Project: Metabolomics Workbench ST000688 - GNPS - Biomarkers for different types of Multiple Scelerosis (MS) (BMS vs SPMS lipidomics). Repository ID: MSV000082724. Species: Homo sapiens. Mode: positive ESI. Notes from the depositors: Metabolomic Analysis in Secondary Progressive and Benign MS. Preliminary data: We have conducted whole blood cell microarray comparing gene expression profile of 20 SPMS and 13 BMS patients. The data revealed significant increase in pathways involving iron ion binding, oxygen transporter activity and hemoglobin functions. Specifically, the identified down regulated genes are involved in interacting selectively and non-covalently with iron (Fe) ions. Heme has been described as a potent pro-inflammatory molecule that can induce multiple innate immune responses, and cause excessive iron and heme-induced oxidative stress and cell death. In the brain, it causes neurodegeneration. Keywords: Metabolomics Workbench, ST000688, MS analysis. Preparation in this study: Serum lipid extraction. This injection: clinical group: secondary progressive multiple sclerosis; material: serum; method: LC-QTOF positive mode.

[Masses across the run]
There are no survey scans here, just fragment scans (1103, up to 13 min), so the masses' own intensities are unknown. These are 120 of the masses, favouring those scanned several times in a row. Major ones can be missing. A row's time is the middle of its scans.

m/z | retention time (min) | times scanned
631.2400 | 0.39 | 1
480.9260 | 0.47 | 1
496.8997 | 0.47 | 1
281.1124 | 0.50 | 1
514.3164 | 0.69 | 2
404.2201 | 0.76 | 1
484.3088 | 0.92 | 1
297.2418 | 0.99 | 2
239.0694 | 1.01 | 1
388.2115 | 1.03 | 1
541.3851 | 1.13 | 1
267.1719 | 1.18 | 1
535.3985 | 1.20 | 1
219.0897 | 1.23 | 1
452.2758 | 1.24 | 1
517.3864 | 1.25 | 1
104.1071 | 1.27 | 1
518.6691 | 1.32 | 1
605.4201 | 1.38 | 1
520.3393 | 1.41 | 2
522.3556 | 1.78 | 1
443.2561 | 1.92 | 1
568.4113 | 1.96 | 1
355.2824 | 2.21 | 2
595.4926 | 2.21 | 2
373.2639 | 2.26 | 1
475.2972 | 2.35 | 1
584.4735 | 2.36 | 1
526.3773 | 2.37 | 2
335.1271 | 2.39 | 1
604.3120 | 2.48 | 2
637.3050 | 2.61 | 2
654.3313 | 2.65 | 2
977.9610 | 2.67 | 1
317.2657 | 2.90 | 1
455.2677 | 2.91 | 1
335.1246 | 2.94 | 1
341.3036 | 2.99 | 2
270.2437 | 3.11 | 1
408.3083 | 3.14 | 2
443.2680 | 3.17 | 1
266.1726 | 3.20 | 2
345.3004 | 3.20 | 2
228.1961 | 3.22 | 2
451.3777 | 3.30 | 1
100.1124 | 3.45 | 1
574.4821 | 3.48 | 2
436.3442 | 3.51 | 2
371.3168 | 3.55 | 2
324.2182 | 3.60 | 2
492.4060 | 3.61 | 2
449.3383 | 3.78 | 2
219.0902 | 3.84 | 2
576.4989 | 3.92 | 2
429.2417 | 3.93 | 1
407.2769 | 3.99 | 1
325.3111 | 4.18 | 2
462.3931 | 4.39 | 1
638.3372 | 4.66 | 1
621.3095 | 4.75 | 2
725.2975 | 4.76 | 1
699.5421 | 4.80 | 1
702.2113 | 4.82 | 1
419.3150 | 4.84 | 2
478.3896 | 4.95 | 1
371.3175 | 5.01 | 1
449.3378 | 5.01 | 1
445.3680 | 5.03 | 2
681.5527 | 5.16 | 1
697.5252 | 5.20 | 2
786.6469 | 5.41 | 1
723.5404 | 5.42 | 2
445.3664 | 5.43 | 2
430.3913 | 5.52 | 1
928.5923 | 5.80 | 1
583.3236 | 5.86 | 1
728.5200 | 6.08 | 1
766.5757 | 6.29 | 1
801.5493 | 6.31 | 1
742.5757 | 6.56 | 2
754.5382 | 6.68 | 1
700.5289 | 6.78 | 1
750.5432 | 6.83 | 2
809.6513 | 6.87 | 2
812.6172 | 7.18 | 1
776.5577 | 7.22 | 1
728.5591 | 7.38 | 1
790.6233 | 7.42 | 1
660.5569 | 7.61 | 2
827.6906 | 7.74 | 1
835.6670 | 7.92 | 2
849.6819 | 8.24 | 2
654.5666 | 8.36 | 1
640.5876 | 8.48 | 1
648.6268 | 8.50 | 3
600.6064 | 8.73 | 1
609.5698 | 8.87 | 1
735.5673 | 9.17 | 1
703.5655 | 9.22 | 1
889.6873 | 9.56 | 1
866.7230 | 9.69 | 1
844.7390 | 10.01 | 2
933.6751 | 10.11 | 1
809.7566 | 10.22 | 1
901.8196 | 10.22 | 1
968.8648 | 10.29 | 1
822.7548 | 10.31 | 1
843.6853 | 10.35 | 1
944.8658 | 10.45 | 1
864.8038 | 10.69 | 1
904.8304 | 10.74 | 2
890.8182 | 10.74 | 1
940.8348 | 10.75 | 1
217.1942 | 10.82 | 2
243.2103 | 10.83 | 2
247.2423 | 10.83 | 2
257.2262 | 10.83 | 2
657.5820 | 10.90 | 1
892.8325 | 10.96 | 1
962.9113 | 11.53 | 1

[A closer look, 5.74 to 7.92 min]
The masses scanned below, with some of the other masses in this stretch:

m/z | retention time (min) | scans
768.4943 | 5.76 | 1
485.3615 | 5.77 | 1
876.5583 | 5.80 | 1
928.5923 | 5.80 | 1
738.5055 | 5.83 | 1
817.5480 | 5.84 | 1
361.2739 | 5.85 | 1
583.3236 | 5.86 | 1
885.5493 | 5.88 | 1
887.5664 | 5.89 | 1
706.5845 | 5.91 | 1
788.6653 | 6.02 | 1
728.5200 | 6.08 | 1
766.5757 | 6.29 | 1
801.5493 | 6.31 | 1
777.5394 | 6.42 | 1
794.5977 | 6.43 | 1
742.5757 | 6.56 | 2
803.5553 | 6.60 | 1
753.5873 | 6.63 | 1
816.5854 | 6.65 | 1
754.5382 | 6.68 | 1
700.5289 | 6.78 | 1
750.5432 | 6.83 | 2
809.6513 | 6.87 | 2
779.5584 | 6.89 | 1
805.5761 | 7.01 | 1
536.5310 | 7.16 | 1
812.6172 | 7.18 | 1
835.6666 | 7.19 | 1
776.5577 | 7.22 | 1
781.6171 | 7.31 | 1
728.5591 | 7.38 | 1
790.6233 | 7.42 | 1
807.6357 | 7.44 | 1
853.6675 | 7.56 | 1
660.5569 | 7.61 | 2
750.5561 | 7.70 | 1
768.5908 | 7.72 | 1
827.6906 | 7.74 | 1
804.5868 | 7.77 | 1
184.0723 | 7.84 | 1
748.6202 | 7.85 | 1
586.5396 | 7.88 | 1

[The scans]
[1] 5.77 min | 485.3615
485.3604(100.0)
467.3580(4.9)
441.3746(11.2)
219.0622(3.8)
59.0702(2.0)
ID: Ion formula probably C31H49O4+. Confidence 0.69.
Peak formulas, by exact mass: 485.3604 C31H49O4+ precursor | 441.3746 C30H49O2+ (loss of CO2)

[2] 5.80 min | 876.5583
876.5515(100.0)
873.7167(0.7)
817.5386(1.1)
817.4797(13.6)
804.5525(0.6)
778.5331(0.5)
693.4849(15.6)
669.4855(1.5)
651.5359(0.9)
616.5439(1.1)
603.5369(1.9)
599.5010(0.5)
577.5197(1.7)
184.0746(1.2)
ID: Likely formula C50H80NO8P ([M+Na]+, ion C50H80NNaO8P+). Confidence 0.88. Class: Glycerophospholipids.
Peak formulas, by exact mass: 876.5515 C50H80NNaO8P+ precursor | 817.4797 C47H71NaO8P+ (loss of C3H9N) | 651.5359 C43H71O4+ | 577.5197 C37H69O4+

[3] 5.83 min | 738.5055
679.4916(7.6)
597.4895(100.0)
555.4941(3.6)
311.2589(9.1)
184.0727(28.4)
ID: Ion formula probably C41H73NO8P+. Confidence 0.57.
Peak formulas, by exact mass: 597.4895 C39H65O4+ (loss of C2H8NO4P) | 311.2589 C19H35O3+ | 184.0727 C5H15NO4P+

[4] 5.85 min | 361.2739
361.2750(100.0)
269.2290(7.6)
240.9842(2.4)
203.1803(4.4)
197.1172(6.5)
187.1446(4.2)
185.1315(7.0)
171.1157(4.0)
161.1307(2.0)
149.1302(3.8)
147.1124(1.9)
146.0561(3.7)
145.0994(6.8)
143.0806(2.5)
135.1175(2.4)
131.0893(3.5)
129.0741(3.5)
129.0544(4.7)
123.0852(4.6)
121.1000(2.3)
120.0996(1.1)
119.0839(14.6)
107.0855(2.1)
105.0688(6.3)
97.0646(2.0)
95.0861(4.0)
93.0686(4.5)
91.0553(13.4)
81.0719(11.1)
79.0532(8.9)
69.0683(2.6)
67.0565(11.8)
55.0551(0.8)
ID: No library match. No confident formula. Small ions: 147.1124 C6H15N2O2+, 143.0806 C6H11N2O2+, 135.1175 C10H15+, 107.0855 C8H11+, 95.0861 C7H11+, 55.0551 C4H7+.

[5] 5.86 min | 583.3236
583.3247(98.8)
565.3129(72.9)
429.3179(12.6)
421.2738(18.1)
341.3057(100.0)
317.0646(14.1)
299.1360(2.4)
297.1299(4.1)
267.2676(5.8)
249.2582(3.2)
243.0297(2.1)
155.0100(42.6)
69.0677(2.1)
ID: Probably LPI 18:0, C27H53O12P, as [M+H-H2O]+. Confidence 0.83.
Peak formulas, by exact mass: 583.3247 C27H52O11P+ precursor | 565.3129 C27H50O10P+ (loss of H2O) | 429.3179 C24H45O6+ (loss of C3H7O5P) | 341.3057 C21H41O3+ | 267.2676 C18H35O+ | 155.0100 C3H8O5P+

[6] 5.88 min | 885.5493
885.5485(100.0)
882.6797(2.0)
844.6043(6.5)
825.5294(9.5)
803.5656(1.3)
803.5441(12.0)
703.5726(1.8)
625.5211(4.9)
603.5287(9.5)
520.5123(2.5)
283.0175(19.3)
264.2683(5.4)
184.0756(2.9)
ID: Likely formula C45H83O13P ([M+Na]+, ion C45H83NaO13P+). Confidence 0.73.
Peak formulas, by exact mass: 885.5485 C45H83NaO13P+ precursor | 803.5656 C45H80NaO10+ (loss of H3O3P) | 625.5211 C41H69O4+ | 283.0175 C6H13NaO9P+

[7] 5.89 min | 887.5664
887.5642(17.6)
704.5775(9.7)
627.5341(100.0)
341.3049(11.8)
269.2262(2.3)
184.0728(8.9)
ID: Tentatively the lipid PI 38:4 (C47H83O13P, [M+H]+). Confidence 0.60.
Peak formulas, by exact mass: 887.5642 C47H84O13P+ precursor | 627.5341 C41H71O4+ | 341.3049 C21H41O3+

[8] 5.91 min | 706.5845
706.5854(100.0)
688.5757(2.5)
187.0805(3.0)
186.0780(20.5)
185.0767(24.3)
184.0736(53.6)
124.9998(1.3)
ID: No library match. Tentative formulas, best first: C38H81N3O6P+ 0.55. If right, neutral C38H80N3O6P, [M+H]+. Assuming C38H81N3O6P+: assigned product ions: 688.5757 C38H79N3O5P+, 184.0736 C5H15NO4P+.

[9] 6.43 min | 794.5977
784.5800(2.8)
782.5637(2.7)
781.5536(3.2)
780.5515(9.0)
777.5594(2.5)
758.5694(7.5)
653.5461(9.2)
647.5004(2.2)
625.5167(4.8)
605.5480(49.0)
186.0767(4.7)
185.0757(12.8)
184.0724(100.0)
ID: Ion formula probably C42H85NO10P+. Confidence 0.85. Class: Glycerophospholipids.
Peak formulas, by exact mass: 758.5694 C42H81NO8P+ (loss of 2 H2O) | 653.5461 C36H78O7P+ (loss of C6H7NO3) | 605.5480 C39H73O4+ | 184.0724 C5H15NO4P+

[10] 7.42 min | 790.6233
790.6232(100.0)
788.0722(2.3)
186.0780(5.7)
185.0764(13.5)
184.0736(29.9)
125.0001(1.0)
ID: Probably PC 36:1, C44H86NO8P, as [M+H]+. The selected precursor is its M+2 isotope peak. Confidence 0.82.

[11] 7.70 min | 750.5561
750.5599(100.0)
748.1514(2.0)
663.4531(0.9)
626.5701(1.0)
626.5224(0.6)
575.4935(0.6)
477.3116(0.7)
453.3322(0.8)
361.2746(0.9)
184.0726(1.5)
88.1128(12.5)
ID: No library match. Tentative formulas, best first: C40H82NO7P2+ 0.34. Small ions: 88.1128 C5H14N+.

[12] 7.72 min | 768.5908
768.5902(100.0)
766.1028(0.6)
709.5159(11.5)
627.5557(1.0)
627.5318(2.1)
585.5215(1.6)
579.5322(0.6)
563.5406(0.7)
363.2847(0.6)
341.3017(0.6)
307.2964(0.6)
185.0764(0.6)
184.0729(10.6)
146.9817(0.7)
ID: Tentatively the lipid PC O-36:4 (C44H82NO7P, [M+H]+). The call may need more than this one scan. Confidence 0.56.
Peak formulas, by exact mass: 768.5902 C44H83NO7P+ precursor | 709.5159 C41H74O7P+ (loss of C3H9N) | 627.5318 C41H71O4+ | 585.5215 C39H69O3+ (loss of C5H14NO4P) | 579.5322 C37H71O4+ (loss of C7H12NO3P) | 563.5406 C37H71O3+ | 184.0729 C5H15NO4P+

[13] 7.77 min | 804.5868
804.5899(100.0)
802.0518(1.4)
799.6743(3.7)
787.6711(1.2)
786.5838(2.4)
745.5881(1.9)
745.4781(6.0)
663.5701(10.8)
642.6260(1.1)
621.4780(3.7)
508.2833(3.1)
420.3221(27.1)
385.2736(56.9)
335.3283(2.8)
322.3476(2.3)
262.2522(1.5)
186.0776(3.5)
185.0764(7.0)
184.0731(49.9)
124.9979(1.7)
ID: Ion formula C47H83NO7P+; adduct and structure open. Confidence 0.95. Class: Glycerophospholipids.
Peak formulas, by exact mass: 804.5899 C47H83NO7P+ precursor | 663.5701 C45H75O3+ (loss of C2H8NO4P) | 508.2833 C27H43NO6P+ | 420.3221 C22H47NO4P+ | 385.2736 C25H37O3+ | 335.3283 C23H43O+ | 322.3476 C22H44N+ | 184.0731 C5H15NO4P+

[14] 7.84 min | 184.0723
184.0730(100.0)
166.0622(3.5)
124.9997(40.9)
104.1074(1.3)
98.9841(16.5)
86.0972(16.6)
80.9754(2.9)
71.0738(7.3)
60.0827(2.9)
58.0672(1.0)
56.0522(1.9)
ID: Ion formula C5H15NO4P+; adduct and structure open. Confidence 1.00.
Peak formulas, by exact mass: 184.0730 C5H15NO4P+ precursor | 166.0622 C5H13NO3P+ (loss of H2O) | 124.9997 C2H6O4P+ (loss of C3H9N) | 98.9841 H4O4P+ (loss of C5H11N) | 86.0972 C5H12N+ (loss of H3PO4)

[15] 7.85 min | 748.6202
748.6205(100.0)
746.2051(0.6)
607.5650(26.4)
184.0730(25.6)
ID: Likely formula C42H86NO7P ([M+H]+, ion C42H87NO7P+). Confidence 0.82. Class: Glycerophospholipids.
Peak formulas, by exact mass: 748.6205 C42H87NO7P+ precursor | 607.5650 C39H75O4+ | 184.0730 C5H15NO4P+

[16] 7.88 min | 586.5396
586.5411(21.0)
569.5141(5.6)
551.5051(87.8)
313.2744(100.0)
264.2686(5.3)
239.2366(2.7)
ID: diacylglycerol; DG 16:0_16:0; C35H68O5; [M+NH4]+.
Peak formulas, by exact mass: 586.5411 C35H72NO5+ precursor | 569.5141 C35H69O5+ (loss of NH3) | 551.5051 C35H67O4+ (loss of H2O + NH3) | 313.2744 C19H37O3+ | 264.2686 C18H34N+

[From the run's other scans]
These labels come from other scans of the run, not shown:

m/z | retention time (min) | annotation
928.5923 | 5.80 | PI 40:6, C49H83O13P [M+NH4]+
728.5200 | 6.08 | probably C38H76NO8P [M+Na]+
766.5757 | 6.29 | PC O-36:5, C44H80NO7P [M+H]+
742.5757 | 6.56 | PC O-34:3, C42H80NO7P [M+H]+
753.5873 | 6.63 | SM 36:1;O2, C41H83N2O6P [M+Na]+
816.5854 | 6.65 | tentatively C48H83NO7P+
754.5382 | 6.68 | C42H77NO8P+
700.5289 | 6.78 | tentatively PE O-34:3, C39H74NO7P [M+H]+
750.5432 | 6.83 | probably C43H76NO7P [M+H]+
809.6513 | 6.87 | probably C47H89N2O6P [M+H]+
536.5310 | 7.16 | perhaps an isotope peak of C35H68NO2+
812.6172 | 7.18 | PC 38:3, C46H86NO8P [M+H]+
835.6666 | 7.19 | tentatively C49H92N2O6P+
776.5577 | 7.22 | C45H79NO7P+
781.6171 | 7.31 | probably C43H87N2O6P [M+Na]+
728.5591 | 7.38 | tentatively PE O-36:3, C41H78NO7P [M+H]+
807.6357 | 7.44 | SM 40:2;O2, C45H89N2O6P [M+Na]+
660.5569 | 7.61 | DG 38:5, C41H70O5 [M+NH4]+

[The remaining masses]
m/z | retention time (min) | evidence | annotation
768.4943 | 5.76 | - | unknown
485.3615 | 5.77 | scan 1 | tentatively C31H49O4+
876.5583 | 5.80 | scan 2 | probably C50H80NO8P [M+Na]+
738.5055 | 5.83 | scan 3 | tentatively C41H73NO8P+
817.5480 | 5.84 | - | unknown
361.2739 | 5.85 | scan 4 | unknown
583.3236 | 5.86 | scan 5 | likely LPI 18:0, C27H53O12P [M+H-H2O]+
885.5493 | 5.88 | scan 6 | probably C45H83O13P [M+Na]+
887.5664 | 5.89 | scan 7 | tentatively PI 38:4, C47H83O13P [M+H]+
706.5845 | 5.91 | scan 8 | unknown
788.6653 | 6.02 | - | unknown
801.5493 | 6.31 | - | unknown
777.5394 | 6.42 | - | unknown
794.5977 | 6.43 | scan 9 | tentatively C42H85NO10P+
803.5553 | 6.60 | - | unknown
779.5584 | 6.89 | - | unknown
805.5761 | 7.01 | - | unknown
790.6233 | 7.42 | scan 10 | perhaps an isotope peak of C44H87NO8P+
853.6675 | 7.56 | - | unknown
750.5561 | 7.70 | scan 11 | unknown
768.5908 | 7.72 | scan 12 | tentatively PC O-36:4, C44H82NO7P [M+H]+
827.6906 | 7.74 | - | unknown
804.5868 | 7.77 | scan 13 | C47H83NO7P+
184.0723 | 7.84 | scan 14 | C5H15NO4P+
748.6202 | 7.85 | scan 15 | probably C42H86NO7P [M+H]+
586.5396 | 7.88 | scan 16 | DG 16:0_16:0, C35H68O5 [M+NH4]+